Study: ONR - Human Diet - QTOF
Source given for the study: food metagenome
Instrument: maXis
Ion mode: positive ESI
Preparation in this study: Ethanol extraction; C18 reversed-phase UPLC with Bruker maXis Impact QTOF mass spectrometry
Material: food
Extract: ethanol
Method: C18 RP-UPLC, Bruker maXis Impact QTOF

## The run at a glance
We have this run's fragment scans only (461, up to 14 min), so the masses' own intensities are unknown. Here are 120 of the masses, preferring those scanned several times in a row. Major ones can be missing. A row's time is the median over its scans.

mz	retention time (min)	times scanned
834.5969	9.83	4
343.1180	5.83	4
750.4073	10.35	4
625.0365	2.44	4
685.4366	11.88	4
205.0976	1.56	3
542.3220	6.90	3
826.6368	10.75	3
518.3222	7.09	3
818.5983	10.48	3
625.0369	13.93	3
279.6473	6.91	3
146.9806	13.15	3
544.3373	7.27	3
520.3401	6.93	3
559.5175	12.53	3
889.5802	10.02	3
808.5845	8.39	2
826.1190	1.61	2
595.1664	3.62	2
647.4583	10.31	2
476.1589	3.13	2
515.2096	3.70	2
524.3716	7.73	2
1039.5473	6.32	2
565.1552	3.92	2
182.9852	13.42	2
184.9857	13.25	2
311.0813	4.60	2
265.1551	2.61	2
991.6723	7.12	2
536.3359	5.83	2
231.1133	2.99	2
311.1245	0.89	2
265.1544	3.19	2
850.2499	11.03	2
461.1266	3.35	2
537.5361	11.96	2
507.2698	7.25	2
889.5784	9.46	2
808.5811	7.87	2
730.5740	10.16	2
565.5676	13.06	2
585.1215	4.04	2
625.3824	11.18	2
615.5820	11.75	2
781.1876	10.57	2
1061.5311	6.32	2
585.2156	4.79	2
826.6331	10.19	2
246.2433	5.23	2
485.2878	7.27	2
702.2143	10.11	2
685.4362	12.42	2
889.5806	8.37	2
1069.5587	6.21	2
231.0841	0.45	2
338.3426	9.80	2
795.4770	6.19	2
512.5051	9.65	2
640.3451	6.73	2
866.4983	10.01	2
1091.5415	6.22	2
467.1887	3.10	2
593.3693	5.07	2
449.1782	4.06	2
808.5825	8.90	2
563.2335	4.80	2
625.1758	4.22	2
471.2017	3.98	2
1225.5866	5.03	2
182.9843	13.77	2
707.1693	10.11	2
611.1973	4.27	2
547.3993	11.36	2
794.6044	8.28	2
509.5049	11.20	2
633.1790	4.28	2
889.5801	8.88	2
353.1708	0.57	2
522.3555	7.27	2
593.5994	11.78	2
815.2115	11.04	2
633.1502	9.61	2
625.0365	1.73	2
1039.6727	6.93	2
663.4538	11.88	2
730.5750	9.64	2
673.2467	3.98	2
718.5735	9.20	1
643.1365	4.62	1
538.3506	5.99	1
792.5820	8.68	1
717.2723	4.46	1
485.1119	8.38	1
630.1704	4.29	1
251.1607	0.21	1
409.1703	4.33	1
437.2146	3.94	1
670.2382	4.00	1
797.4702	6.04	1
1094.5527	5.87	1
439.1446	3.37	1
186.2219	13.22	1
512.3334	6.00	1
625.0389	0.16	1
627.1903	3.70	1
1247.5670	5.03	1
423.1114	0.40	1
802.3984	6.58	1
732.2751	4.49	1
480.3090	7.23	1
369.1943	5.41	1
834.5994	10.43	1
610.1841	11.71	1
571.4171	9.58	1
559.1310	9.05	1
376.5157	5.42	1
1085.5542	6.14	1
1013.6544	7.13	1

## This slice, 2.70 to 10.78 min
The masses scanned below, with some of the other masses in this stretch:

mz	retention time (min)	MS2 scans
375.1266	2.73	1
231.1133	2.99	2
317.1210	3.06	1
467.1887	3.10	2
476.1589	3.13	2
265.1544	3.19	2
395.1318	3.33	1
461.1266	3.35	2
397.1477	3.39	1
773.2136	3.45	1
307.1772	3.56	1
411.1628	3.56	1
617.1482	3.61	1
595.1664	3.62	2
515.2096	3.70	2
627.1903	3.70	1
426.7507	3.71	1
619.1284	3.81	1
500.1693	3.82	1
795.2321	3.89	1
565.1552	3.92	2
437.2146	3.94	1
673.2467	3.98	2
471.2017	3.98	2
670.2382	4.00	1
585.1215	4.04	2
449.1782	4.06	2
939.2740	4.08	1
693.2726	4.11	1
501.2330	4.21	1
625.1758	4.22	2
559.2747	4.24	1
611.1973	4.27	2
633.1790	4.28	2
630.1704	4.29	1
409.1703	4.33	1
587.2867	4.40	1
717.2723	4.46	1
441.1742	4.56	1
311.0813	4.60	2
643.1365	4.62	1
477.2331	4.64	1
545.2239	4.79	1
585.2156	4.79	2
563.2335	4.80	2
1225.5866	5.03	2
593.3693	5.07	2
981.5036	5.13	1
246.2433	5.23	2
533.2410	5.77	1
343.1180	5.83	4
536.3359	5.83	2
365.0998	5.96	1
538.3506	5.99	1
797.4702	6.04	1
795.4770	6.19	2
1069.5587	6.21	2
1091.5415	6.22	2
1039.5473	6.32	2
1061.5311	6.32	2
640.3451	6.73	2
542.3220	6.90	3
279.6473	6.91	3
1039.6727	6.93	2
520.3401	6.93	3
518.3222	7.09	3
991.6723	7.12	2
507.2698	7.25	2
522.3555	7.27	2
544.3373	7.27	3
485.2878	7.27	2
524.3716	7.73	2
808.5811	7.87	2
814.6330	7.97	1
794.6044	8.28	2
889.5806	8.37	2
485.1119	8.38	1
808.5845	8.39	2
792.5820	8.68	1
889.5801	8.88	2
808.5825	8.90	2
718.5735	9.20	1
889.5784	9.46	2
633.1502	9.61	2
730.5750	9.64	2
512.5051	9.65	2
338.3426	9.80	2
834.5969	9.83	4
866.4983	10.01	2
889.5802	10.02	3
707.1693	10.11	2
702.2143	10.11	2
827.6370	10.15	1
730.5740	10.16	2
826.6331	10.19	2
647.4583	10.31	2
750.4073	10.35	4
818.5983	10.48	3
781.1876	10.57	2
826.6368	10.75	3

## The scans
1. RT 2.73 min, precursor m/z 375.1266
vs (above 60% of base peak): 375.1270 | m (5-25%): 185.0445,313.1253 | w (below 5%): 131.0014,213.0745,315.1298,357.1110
C14H24NaO10+; most likely C14H24O10 as [M+Na]+. No structure assigned.
Assigned peaks:
  m/z 185.0445 C8H9O5+
  m/z 213.0745 C8H14NaO5+
  m/z 313.1253 C13H22NaO7+ (loss of CH2O3)
  m/z 375.1270 C14H24NaO10+ precursor

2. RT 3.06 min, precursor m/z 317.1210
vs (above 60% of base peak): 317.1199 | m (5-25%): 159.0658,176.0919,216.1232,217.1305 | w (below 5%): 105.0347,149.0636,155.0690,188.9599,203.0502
Possibly a dimer of the ion at 159.0658. Neutral losses: C6H10O5 to 155.0690. By mass alone: 159.0658 C7H11O4+. No confident formula. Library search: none.

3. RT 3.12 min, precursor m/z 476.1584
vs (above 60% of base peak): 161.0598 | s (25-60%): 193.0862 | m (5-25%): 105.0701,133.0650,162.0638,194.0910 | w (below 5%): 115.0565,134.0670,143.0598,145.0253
Tentative composition C20H30NO10S+.
Assigned peaks:
  m/z 105.0701 C8H9+
  m/z 133.0650 C9H9O+
  m/z 161.0598 C10H9O2+
  m/z 193.0862 C11H13O3+

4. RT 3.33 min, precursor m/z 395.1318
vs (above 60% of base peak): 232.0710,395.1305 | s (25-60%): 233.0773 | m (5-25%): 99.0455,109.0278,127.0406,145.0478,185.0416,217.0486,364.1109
Tentatively Syringin, COc1cc(C=CCO)cc(OC)c1OC1OC(CO)C(O)C(O)C1O or a related isomer (C17H24O9, [M+Na]+). This scan alone may not settle the call.
Assigned peaks:
  m/z 109.0278 C6H5O2+
  m/z 145.0478 C4H10NaO4+
  m/z 185.0416 C6H10NaO5+
  m/z 232.0710 C11H13NaO4+•
  m/z 395.1305 C17H24NaO9+ precursor

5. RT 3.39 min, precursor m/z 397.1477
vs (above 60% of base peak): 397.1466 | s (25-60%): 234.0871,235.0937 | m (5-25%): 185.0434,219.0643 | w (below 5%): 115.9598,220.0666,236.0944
Tentatively Dihydrosyringin, COc1cc(CCCO)cc(OC)c1OC1OC(CO)C(O)C(O)C1O or a related isomer (C17H26O9, [M+Na]+). Class: Organooxygen compounds.
Assigned peaks:
  m/z 234.0871 C11H15NaO4+•
  m/z 235.0937 C11H16NaO4+
  m/z 397.1466 C17H26NaO9+ precursor

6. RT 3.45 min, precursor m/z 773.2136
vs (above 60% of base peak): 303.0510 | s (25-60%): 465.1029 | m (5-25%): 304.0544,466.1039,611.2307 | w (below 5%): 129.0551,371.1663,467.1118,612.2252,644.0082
C33H41O21+; most likely C33H40O21 as [M+H]+. No structure assigned. Class: Flavonoids.
Assigned peaks:
  m/z 129.0551 C6H9O3+
  m/z 303.0510 C15H11O7+
  m/z 465.1029 C21H21O12+
Structure candidates for C33H40O21 [M+H]+, most likely first:
  CC1OC(OC2C(Oc3c(-c4ccc(O)c(O)c4)oc4cc(OC5OC(CO)C(O)C(O)C5O)cc(O)c4c3=O)OC(CO)C(O)C2O)C(O)C(O)C1O (0.08)
  CC1OC(OCC2OC(Oc3c(-c4ccc(O)cc4)oc4cc(O)c(OC5OC(CO)C(O)C(O)C5O)c(O)c4c3=O)C(O)C(O)C2O)C(O)C(O)C1O (0.04)
  CC1OC(OCC2OC(Oc3cc(O)c4c(=O)c(OC5OC(CO)C(O)C(O)C5O)c(-c5ccc(O)c(O)c5)oc4c3)C(O)C(O)C2O)C(O)C(O)C1O (0.03)
  other (0.85)

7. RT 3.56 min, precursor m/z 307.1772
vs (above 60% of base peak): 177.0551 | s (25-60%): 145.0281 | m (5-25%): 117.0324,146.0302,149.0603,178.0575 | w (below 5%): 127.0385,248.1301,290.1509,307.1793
[M+H]+ of C15H22N4O3, probably Feruloyl agmatine, COc1cc(C=CC(=O)NCCCCNC(=N)N)ccc1O. Class: Cinnamic acids and derivatives.
Assigned peaks:
  m/z 127.0385 C6H7O3+
  m/z 145.0281 C9H5O2+
  m/z 149.0603 C9H9O2+ (*C=Cc1ccc(O)c(OC)c1)
  m/z 177.0551 C10H9O3+ feruloyl acylium
  m/z 307.1793 C15H23N4O3+ precursor
Structure candidates for C15H22N4O3 [M+H]+, most likely first:
  Feruloyl agmatine, COc1cc(C=CC(=O)NCCCCNC(=N)N)ccc1O (0.86)
  other (0.14)

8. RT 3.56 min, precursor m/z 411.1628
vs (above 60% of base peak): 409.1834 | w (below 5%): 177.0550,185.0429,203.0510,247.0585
Composition C18H28NaO9+; not identified further. This scan alone may not settle the call. Much of the strong signal is not assigned to this ion.

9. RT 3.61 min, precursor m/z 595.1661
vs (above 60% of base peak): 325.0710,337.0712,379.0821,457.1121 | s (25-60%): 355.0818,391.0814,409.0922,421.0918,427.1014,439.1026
Putatively Vicenin 2 (C27H30O15, [M+H]+): O=c1cc(-c2ccc(O)cc2)oc2c(C3OC(CO)C(O)C(O)C3O)c(O)c(C3OC(CO)C(O)C(O)C3O)c(O)c12 Could also be 5,7-dihydroxy-3-(4-hydroxyphenyl)-6,8-bis[3,4,5-trihydroxy-6-(hydroxymethyl)oxan-2-yl]chromen-4-one (O=c1c(-c2ccc(O)cc2)coc2c(C3OC(CO)C(O)C(O)C3O)c(O)c(C3OC(CO)C(O)C(O)C3O)c(O)c12). Class: Flavonoids.
Assigned peaks:
  m/z 325.0710 C18H13O6+
  m/z 337.0712 C19H13O6+
  m/z 355.0818 C19H15O7+
  m/z 457.1121 C23H21O10+

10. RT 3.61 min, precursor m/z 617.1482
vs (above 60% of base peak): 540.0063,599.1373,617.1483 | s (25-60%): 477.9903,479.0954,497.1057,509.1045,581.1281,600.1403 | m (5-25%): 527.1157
Elutes with scan 9, and the two masses fit one molecule, C27H30O15, as [M+H]+ there and [M+Na]+ here. Tentatively Vicenin 2, O=c1cc(-c2ccc(O)cc2)oc2c(C3OC(CO)C(O)C(O)C3O)c(O)c(C3OC(CO)C(O)C(O)C3O)c(O)c12 (C27H30O15, [M+Na]+).
Assigned peaks:
  m/z 479.0954 C23H20NaO10+
  m/z 497.1057 C23H22NaO11+
  m/z 509.1045 C24H22NaO11+
  m/z 527.1157 C24H24NaO12+ (loss of C3H6O3)
  m/z 599.1373 C27H28NaO14+ (loss of H2O)
  m/z 617.1483 C27H30NaO15+ precursor
Structure candidates for C27H30O15 [M+Na]+, most likely first:
  Vicenin 2, O=c1cc(-c2ccc(O)cc2)oc2c(C3OC(CO)C(O)C(O)C3O)c(O)c(C3OC(CO)C(O)C(O)C3O)c(O)c12 (0.64)
  O=c1c(-c2ccc(O)cc2)coc2c(C3OC(CO)C(O)C(O)C3O)c(O)c(C3OC(CO)C(O)C(O)C3O)c(O)c12 (0.17)
  chrysoeriol C-hexoside-C-pentoside, COc1cc(-c2cc(=O)c3c(O)cc(O)c(C4OC(CO)C(O)C(O)C4O)c3o2)cc(C2OC(O)C(O)C2CO)c1O (0.05)
  other (0.14)

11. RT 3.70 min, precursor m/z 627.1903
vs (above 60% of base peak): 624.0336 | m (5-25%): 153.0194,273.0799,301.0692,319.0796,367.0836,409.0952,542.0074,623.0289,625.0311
Composition C28H35O16+; not identified further. This scan alone may not settle the call. Much of the strong signal is not assigned to this ion.

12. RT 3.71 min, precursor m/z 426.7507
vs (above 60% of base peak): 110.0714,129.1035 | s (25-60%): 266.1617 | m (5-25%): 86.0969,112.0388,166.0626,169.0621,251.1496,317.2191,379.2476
By mass alone: 110.0714 C5H8N3+, 86.0969 C5H12N+. Commonly read as 110.0714 (histidine immonium), 86.0969 (leucine or isoleucine immonium), though other structures fit. No confident formula. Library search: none.

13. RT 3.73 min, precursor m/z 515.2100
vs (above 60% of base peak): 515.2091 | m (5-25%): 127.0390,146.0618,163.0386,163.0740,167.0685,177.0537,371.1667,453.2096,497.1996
Tentative composition C22H36NaO12+.
Assigned peaks:
  m/z 127.0390 C6H7O3+
  m/z 163.0386 C9H7O3+
  m/z 163.0740 C8H12NaO2+
  m/z 167.0685 C7H12NaO3+
  m/z 453.2096 C21H34NaO9+ (loss of CH2O3)
  m/z 497.1996 C22H34NaO11+ (loss of H2O)
  m/z 515.2091 C22H36NaO12+ precursor

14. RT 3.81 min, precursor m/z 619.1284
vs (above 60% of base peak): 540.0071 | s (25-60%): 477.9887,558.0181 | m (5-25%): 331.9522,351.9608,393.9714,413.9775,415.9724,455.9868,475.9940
Likely inorganic or metal-containing ion.

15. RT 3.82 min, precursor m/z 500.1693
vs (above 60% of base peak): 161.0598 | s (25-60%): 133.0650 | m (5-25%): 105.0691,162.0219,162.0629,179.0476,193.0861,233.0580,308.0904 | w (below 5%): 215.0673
Tentatively S-sinapylglutathione, COc1cc(C=CCSCC(NC(=O)CCC(N)C(=O)O)C(=O)NCC(=O)O)cc(OC)c1O or a related isomer (C21H29N3O9S, [M+H]+). Class: Carboxylic acids and derivatives.
Assigned peaks:
  m/z 105.0691 C8H9+
  m/z 133.0650 C9H9O+
  m/z 161.0598 C10H9O2+
  m/z 162.0219 C5H8NO3S+
  m/z 193.0861 C11H13O3+
  m/z 215.0673 C8H11N2O5+
  m/z 308.0904 C15H16O7+•
Structure candidates for C21H29N3O9S [M+H]+, most likely first:
  S-sinapylglutathione, COc1cc(C=CCSCC(NC(=O)CCC(N)C(=O)O)C(=O)NCC(=O)O)cc(OC)c1O (0.43)
  sinapyl-glutathione, COc1cc(C=CCNC(CCC(=O)NC(CS)C(=O)NCC(=O)O)C(=O)O)cc(OC)c1O (0.06)
  other (0.51)

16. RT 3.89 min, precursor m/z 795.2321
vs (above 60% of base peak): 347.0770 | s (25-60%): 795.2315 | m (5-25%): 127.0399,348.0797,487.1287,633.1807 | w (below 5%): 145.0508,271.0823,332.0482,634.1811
Tentative composition C34H44NaO20+.
Assigned peaks:
  m/z 127.0399 C6H7O3+
  m/z 271.0823 C12H15O7+
  m/z 347.0770 C17H15O8+
  m/z 633.1807 C28H34NaO15+
  m/z 795.2315 C34H44NaO20+ precursor

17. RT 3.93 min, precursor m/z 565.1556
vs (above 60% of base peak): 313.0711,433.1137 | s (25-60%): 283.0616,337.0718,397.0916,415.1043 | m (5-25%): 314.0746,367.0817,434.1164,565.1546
C26H29O14+; most likely C26H28O14 as [M+H]+. No structure assigned. Class: Flavonoids.
Assigned peaks:
  m/z 283.0616 C16H11O5+
  m/z 313.0711 C17H13O6+
  m/z 337.0718 C19H13O6+
  m/z 367.0817 C20H15O7+
  m/z 397.0916 C21H17O8+
  m/z 415.1043 C21H19O9+
  m/z 433.1137 C21H21O10+
  m/z 565.1546 C26H29O14+ precursor
Structure candidates for C26H28O14 [M+H]+, most likely first:
  Isovitexin 2''-O-arabinoside, O=c1cc(-c2ccc(O)cc2)oc2cc(O)c(C3OC(CO)C(O)C(O)C3OC3OCC(O)C(O)C3O)c(O)c12 (0.10)
  O=c1cc(-c2ccc(O)cc2)oc2c(C3OC(CO)C(O)C(O)C3OC3OCC(O)C(O)C3O)c(O)cc(O)c12 (0.06)
  O=c1cc(-c2ccc(O)cc2)oc2c(C3OC(CO)C(O)C(O)C3OC3OC(CO)C(O)C3O)c(O)cc(O)c12 (0.04)
  other (0.80)

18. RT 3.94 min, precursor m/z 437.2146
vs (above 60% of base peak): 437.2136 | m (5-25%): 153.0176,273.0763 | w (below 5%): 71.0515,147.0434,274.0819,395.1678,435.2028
Composition C21H34NaO8+; not identified further. Another ion of the same compound would help confirm this.

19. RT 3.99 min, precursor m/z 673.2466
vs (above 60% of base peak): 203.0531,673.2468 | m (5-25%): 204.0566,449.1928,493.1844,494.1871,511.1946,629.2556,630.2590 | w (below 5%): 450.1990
Tentatively CC1(C)OC2CC(=O)OCC23C1CC(=O)C1(C)C3CCC(C)(C(OC2OC(CO)C(O)C(O)C2O)c2ccoc2)C12OC2C(=O)O or a related isomer (C32H42O14, [M+Na]+). Class: Prenol lipids.
Assigned peaks:
  m/z 203.0531 C6H12NaO6+
  m/z 449.1928 C25H30NaO6+
  m/z 493.1844 C26H30NaO8+
  m/z 511.1946 C26H32NaO9+
  m/z 629.2556 C31H42NaO12+ (loss of CO2)
  m/z 673.2468 C32H42NaO14+ precursor

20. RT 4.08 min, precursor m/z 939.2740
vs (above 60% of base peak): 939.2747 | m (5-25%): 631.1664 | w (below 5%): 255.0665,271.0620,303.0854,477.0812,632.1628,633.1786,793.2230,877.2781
C40H52NaO24+; most likely C40H52O24 as [M+Na]+. No structure assigned.
Assigned peaks:
  m/z 255.0665 C15H11O4+
  m/z 303.0854 C14H16NaO6+
  m/z 633.1786 C28H34NaO15+
  m/z 793.2230 C36H41O20+
  m/z 877.2781 C39H50NaO21+ (loss of CH2O3)
  m/z 939.2747 C40H52NaO24+ precursor

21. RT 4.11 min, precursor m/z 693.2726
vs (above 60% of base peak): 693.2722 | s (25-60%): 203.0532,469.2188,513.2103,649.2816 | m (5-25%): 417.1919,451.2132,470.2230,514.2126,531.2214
Tentatively CC(C)(O)C1CC(=O)C2(C)C(CCC(C)(C(OC3OC(CO)C(O)C(O)C3O)c3ccoc3)C23OC3C(=O)O)C1(C)C(O)CC(=O)O or a related isomer (C32H46O15, [M+Na]+).
Assigned peaks:
  m/z 203.0532 C6H12NaO6+
  m/z 417.1919 C23H29O7+
  m/z 469.2188 C25H34NaO7+
  m/z 513.2103 C26H34NaO9+
  m/z 531.2214 C26H36NaO10+
  m/z 693.2722 C32H46NaO15+ precursor

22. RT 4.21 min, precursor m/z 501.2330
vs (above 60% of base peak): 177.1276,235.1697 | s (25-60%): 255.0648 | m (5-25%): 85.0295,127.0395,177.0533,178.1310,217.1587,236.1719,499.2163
C24H37O11+; most likely C24H36O11 as [M+H]+. No structure assigned.
Assigned peaks:
  m/z 85.0295 C4H5O2+
  m/z 127.0395 C6H7O3+
  m/z 177.1276 C12H17O+
  m/z 217.1587 C15H21O+
  m/z 235.1697 C15H23O2+
  m/z 255.0648 C15H11O4+

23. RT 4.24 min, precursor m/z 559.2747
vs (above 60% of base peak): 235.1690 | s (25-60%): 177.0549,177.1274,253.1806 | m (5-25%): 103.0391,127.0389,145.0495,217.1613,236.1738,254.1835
C27H43O12+; most likely C27H42O12 as [M+H]+. No structure assigned.
Assigned peaks:
  m/z 103.0391 C4H7O3+
  m/z 127.0389 C6H7O3+
  m/z 145.0495 C6H9O4+
  m/z 177.0549 C10H9O3+
  m/z 177.1274 C12H17O+
  m/z 235.1690 C15H23O2+
  m/z 253.1806 C15H25O3+

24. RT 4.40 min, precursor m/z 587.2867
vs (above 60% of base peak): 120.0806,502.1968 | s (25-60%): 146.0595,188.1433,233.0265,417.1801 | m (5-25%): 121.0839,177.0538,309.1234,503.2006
C33H39N4O6+; most likely C33H38N4O6 as [M+H]+. No structure assigned. Class: Carboxylic acids and derivatives.
Assigned peaks:
  m/z 120.0806 C8H10N+
  m/z 146.0595 C9H8NO+
  m/z 177.0538 C8H7N3O2+•
  m/z 188.1433 C13H18N+
  m/z 309.1234 C18H17N2O3+
  m/z 417.1801 C25H25N2O4+
  m/z 502.1968 C28H28N3O6+ (loss of C5H11N)

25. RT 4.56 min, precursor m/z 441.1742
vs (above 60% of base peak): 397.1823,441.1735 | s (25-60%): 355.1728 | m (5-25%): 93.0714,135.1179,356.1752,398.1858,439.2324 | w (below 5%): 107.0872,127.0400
C19H30NaO10+; most likely C19H30O10 as [M+Na]+. No structure assigned.

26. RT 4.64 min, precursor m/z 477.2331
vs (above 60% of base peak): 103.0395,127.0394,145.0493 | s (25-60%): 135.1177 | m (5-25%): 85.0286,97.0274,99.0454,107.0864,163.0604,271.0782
C22H37O11+; most likely C22H36O11 as [M+H]+. No structure assigned. Class: Saccharolipids.
Assigned peaks:
  m/z 85.0286 C4H5O2+
  m/z 103.0395 C4H7O3+
  m/z 107.0864 C8H11+
  m/z 127.0394 C6H7O3+
  m/z 135.1177 C10H15+
  m/z 145.0493 C6H9O4+
  m/z 163.0604 C6H11O5+

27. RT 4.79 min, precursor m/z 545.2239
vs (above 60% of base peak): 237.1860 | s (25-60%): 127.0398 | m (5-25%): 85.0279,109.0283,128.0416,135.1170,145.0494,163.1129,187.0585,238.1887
Tentative composition C25H37O13+.
Assigned peaks:
  m/z 85.0279 C4H5O2+
  m/z 109.0283 C6H5O2+
  m/z 127.0398 C6H7O3+
  m/z 135.1170 C10H15+
  m/z 145.0494 C6H9O4+
  m/z 163.1129 C11H15O+
  m/z 237.1860 C15H25O2+

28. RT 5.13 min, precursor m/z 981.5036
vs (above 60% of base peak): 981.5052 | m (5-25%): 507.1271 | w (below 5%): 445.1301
Tentatively CC1OC(OC2C(OC3C(OC4CCC5(C)C(CCC6(C)C5CC=C5C7CC(C)(CO)CC(O)C7(C)CCC56C)C4(C)CO)OC(C(=O)O)C(O)C3O)OC(CO)C(O)C2O)C(O)C(O)C1O or a related isomer (C48H78O19, [M+Na]+). Another ion of the same compound would help confirm this.
Assigned peaks:
  m/z 445.1301 C26H21O7+
  m/z 981.5052 C48H78NaO19+ precursor

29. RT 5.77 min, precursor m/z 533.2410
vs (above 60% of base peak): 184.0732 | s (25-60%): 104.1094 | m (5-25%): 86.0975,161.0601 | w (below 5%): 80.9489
Tentative formulas, best first: C32H34N2NaO4+ 0.26. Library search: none.

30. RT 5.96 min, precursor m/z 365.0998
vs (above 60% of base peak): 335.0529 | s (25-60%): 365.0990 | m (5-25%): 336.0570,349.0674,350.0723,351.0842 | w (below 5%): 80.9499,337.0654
Tentatively 6-Demethoxytangeretin, COc1ccc(-c2cc(=O)c3c(OC)cc(OC)c(OC)c3o2)cc1 or a related isomer (C19H18O6, [M+Na]+). Class: Flavonoids.
Assigned peaks:
  m/z 335.0529 C17H12NaO6+ (loss of C2H6)
  m/z 351.0842 C18H16NaO6+ (loss of CH2)
  m/z 365.0990 C19H18NaO6+ precursor

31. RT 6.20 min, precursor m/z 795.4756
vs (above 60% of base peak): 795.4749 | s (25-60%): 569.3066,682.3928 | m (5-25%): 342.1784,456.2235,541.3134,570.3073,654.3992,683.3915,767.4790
C41H63N8O8+; most likely C41H62N8O8 as [M+H]+. No structure assigned. Class: Carboxylic acids and derivatives.
Assigned peaks:
  m/z 342.1784 C14H24N5O5+
  m/z 541.3134 C28H41N6O5+
  m/z 569.3066 C24H41N8O8+
  m/z 682.3928 C35H52N7O7+
  m/z 683.3915 C39H51N6O5+
  m/z 795.4749 C41H63N8O8+ precursor
Structure candidates for C41H62N8O8 [M+H]+, most likely first:
  CC(C)CC1N=C(O)C(CC(C)C)N=C(O)C(CC(C)C)N=C(O)CN=C(O)CN=C(O)C(Cc2ccccc2)N=C(O)C2CCCN2C(=O)C2CCCN2C1=O (0.20)
  CCC(C)C1N=C(O)C(CC(C)C)N=C(O)C(CC(C)C)N=C(O)CN=C(O)CN=C(O)C(Cc2ccccc2)N=C(O)C2CCCN2C(=O)C2CCCN2C1=O (in silico) (0.05)
  CCC(C)C1N=C(O)C(CC(C)C)N=C(O)CN=C(O)CN=C(O)C(Cc2ccccc2)N=C(O)C2CCCN2C(=O)C2CCCN2C(=O)C(CC(C)C)N=C1O (in silico) (0.05)
  CCC(C)C1N=C(O)CN=C(O)CN=C(O)C(Cc2ccccc2)N=C(O)C2CCCN2C(=O)C2CCCN2C(=O)C(CC(C)C)N=C(O)C(CC(C)C)N=C1O (in silico) (0.03)
  other (0.67)

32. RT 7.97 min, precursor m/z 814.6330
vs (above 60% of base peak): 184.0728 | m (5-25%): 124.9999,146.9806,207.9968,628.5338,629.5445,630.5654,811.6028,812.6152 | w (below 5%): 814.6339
C46H89NO8P+; most likely C46H88NO8P as [M+H]+. No structure assigned. Class: Glycerophospholipids.
Assigned peaks:
  m/z 124.9999 C2H6O4P+
  m/z 184.0728 C5H15NO4P+
  m/z 814.6339 C46H89NO8P+ precursor

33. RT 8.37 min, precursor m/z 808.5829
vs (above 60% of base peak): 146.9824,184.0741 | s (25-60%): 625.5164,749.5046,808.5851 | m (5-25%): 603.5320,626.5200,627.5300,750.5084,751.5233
[M+H]+ of PC 38:5, C46H82NO8P.
Assigned peaks:
  m/z 184.0741 C5H15NO4P+
  m/z 625.5164 C34H74O7P+
  m/z 808.5851 C46H83NO8P+ precursor

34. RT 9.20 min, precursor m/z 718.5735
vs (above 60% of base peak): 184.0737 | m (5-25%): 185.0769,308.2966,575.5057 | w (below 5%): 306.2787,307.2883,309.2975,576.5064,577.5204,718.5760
ether phosphatidylcholine; PC O-32:1; C40H80NO7P; [M+H]+. Only the total of carbons and double bonds is known.
Assigned peaks:
  m/z 184.0737 C5H15NO4P+
  m/z 575.5057 C37H67O4+
  m/z 718.5760 C40H81NO7P+ precursor

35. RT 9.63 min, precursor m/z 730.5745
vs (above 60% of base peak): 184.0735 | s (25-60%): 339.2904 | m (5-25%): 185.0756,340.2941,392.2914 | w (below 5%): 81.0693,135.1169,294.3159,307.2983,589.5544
Composition C41H81NO7P+; not identified further. Class: Glycerophospholipids.
Assigned peaks:
  m/z 135.1169 C10H15+
  m/z 184.0735 C5H15NO4P+
  m/z 339.2904 C21H39O3+

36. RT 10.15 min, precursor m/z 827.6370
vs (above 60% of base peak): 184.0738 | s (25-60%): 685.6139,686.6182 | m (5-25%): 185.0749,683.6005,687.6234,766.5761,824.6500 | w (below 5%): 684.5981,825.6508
Tentative composition C47H89NO8P+. Class: Glycerophospholipids. The selected precursor is its M+1 isotope peak.

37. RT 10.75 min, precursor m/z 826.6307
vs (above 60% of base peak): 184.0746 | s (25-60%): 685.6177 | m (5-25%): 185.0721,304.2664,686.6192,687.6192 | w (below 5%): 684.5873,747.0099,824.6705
Tentative composition C47H89NO8P+. Class: Glycerophospholipids.
Assigned peaks:
  m/z 184.0746 C5H15NO4P+

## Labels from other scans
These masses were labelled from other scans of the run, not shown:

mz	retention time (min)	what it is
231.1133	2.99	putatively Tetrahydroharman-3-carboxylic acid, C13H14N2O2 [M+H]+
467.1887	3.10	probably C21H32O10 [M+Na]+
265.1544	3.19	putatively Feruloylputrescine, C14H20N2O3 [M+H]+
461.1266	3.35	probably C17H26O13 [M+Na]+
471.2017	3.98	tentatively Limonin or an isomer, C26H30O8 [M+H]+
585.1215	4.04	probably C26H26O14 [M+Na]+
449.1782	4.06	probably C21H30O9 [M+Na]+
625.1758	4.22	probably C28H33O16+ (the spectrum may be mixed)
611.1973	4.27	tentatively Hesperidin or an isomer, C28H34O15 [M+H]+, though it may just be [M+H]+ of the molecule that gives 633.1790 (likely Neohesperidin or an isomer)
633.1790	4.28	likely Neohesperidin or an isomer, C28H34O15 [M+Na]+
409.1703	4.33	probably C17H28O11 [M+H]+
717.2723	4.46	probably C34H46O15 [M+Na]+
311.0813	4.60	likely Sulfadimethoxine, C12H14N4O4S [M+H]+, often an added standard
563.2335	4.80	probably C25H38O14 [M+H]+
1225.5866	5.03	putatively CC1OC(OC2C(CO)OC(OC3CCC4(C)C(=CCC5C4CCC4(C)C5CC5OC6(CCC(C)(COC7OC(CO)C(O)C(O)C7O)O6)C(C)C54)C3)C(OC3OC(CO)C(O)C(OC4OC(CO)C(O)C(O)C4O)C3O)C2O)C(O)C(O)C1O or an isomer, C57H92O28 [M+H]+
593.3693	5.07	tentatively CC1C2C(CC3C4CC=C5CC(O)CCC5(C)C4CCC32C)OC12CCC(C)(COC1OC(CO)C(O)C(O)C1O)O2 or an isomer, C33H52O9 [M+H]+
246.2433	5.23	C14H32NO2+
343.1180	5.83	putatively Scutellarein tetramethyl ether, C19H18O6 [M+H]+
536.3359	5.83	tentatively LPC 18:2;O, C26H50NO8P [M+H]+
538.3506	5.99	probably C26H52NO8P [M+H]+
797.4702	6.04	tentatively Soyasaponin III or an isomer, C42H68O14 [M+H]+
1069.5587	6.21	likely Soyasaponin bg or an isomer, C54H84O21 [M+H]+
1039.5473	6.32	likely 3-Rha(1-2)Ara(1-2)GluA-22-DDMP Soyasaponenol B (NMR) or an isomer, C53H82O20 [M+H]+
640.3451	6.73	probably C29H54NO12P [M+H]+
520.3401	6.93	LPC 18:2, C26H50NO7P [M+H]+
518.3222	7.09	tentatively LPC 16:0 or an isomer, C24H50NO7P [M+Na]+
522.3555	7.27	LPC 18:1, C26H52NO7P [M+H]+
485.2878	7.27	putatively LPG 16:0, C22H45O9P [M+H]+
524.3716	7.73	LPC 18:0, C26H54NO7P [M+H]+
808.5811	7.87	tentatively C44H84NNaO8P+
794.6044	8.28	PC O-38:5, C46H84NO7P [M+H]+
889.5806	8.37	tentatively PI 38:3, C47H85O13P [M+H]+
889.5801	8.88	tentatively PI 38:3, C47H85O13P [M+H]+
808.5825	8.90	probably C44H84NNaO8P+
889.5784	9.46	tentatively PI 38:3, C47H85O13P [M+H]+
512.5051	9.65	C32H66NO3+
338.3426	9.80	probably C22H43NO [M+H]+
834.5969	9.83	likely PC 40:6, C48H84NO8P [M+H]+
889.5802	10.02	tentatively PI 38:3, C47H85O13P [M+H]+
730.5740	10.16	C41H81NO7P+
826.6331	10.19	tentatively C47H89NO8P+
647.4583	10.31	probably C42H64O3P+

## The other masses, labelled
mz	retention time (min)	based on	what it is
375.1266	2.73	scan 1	probably C14H24O10 [M+Na]+
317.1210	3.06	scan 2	unknown
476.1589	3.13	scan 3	tentatively C20H30NO10S+
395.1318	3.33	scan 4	tentatively Syringin or an isomer, C17H24O9 [M+Na]+
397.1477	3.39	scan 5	tentatively Dihydrosyringin or an isomer, C17H26O9 [M+Na]+
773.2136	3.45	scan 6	probably C33H40O21 [M+H]+
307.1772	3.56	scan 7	likely Feruloyl agmatine, C15H22N4O3 [M+H]+
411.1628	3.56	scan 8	probably C18H28NaO9+ (the spectrum may be mixed)
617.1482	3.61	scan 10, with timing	probably [M+Na]+ of the molecule that gives 595.1664 (putatively Vicenin 2 or an isomer)
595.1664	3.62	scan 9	putatively Vicenin 2 or an isomer, C27H30O15 [M+H]+
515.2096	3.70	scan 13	tentatively C22H36NaO12+
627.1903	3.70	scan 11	probably C28H35O16+ (the spectrum may be mixed)
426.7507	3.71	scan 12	unknown
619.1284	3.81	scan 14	probably an inorganic or metal-containing ion
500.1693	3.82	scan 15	tentatively S-sinapylglutathione or an isomer, C21H29N3O9S [M+H]+
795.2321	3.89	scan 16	tentatively C34H44NaO20+
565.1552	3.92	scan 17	probably C26H28O14 [M+H]+
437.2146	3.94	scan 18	probably C21H34NaO8+
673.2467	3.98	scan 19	tentatively CC1(C)OC2CC(=O)OCC23C1CC(=O)C1(C)C3CCC(C)(C(OC2OC(CO)C(O)C(O)C2O)c2ccoc2)C12OC2C(=O)O or an isomer, C32H42O14 [M+Na]+
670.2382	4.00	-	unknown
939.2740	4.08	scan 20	probably C40H52O24 [M+Na]+
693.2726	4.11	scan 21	tentatively CC(C)(O)C1CC(=O)C2(C)C(CCC(C)(C(OC3OC(CO)C(O)C(O)C3O)c3ccoc3)C23OC3C(=O)O)C1(C)C(O)CC(=O)O or an isomer, C32H46O15 [M+Na]+
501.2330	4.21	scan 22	probably C24H36O11 [M+H]+
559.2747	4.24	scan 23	probably C27H42O12 [M+H]+
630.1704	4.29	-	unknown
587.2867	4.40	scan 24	probably C33H38N4O6 [M+H]+
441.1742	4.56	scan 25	probably C19H30O10 [M+Na]+
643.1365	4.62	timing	probably [2M+Na]+ of the molecule that gives 311.0813 (likely Sulfadimethoxine), often an added standard
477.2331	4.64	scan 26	probably C22H36O11 [M+H]+
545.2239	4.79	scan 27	tentatively C25H37O13+
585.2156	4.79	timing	probably [M+Na]+ of the molecule that gives 563.2335 (C25H38O14)
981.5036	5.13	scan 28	tentatively CC1OC(OC2C(OC3C(OC4CCC5(C)C(CCC6(C)C5CC=C5C7CC(C)(CO)CC(O)C7(C)CCC56C)C4(C)CO)OC(C(=O)O)C(O)C3O)OC(CO)C(O)C2O)C(O)C(O)C1O or an isomer, C48H78O19 [M+Na]+
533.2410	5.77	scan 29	unknown
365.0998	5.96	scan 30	tentatively 6-Demethoxytangeretin or an isomer, C19H18O6 [M+Na]+
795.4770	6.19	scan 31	probably C41H62N8O8 [M+H]+
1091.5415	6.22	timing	probably [M+Na]+ of the molecule that gives 1069.5587 (likely Soyasaponin bg or an isomer)
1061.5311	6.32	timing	probably [M+Na]+ of the molecule that gives 1039.5473 (C53H82O20)
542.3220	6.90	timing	probably [M+Na]+ of the molecule that gives 520.3401 (LPC 18:2)
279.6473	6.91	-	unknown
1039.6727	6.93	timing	probably [2M+H]+ of the molecule that gives 520.3401 (LPC 18:2)
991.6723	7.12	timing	probably [2M+H]+ of the molecule that gives 518.3222 (tentatively LPC 16:0 or an isomer)
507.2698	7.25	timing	probably [M+Na]+ of the molecule that gives 485.2878 (putatively LPG 16:0)
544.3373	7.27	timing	probably [M+Na]+ of the molecule that gives 522.3555 (LPC 18:1)
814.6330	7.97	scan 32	probably C46H88NO8P [M+H]+
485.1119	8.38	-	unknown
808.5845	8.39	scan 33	PC 38:5, C46H82NO8P [M+H]+
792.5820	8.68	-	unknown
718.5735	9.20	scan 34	PC O-32:1, C40H80NO7P [M+H]+
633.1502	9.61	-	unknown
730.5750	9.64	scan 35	C41H81NO7P+
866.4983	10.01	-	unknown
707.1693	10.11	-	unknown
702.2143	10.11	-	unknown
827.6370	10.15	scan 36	perhaps an isotope peak of C47H89NO8P+
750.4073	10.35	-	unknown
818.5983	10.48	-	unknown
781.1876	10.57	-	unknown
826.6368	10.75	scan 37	tentatively C47H89NO8P+

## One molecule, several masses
- At 3.62 min, 2 masses probably come from one molecule, putatively Vicenin 2 or an isomer (C27H30O15): 595.1664 [M+H]+ and 617.1482 [M+Na]+.
- At 4.60 min, 2 masses probably come from one molecule, likely Sulfadimethoxine (C12H14N4O4S), often an added standard: 311.0813 [M+H]+ and 643.1365 [2M+Na]+.
- At 4.80 min, 2 masses probably come from one molecule, C25H38O14: 563.2335 [M+H]+ and 585.2156 [M+Na]+.
- At 6.21 min, 2 masses probably come from one molecule, likely Soyasaponin bg or an isomer (C54H84O21): 1069.5587 [M+H]+ and 1091.5415 [M+Na]+.
- At 6.32 min, 2 masses probably come from one molecule, likely 3-Rha(1-2)Ara(1-2)GluA-22-DDMP Soyasaponenol B (NMR) or an isomer (C53H82O20): 1039.5473 [M+H]+ and 1061.5311 [M+Na]+.
- At 6.93 min, 3 masses probably come from one molecule, LPC 18:2 (C26H50NO7P): 520.3401 [M+H]+, 542.3220 [M+Na]+ and 1039.6727 [2M+H]+.
- At 7.09 min, 2 masses probably come from one molecule, tentatively LPC 16:0 or an isomer (C24H50NO7P): 518.3222 [M+Na]+ and 991.6723 [2M+H]+.
- At 7.27 min, 2 masses probably come from one molecule, LPC 18:1 (C26H52NO7P): 522.3555 [M+H]+ and 544.3373 [M+Na]+.
- At 7.27 min, 2 masses probably come from one molecule, putatively LPG 16:0 (C22H45O9P): 485.2878 [M+H]+ and 507.2698 [M+Na]+.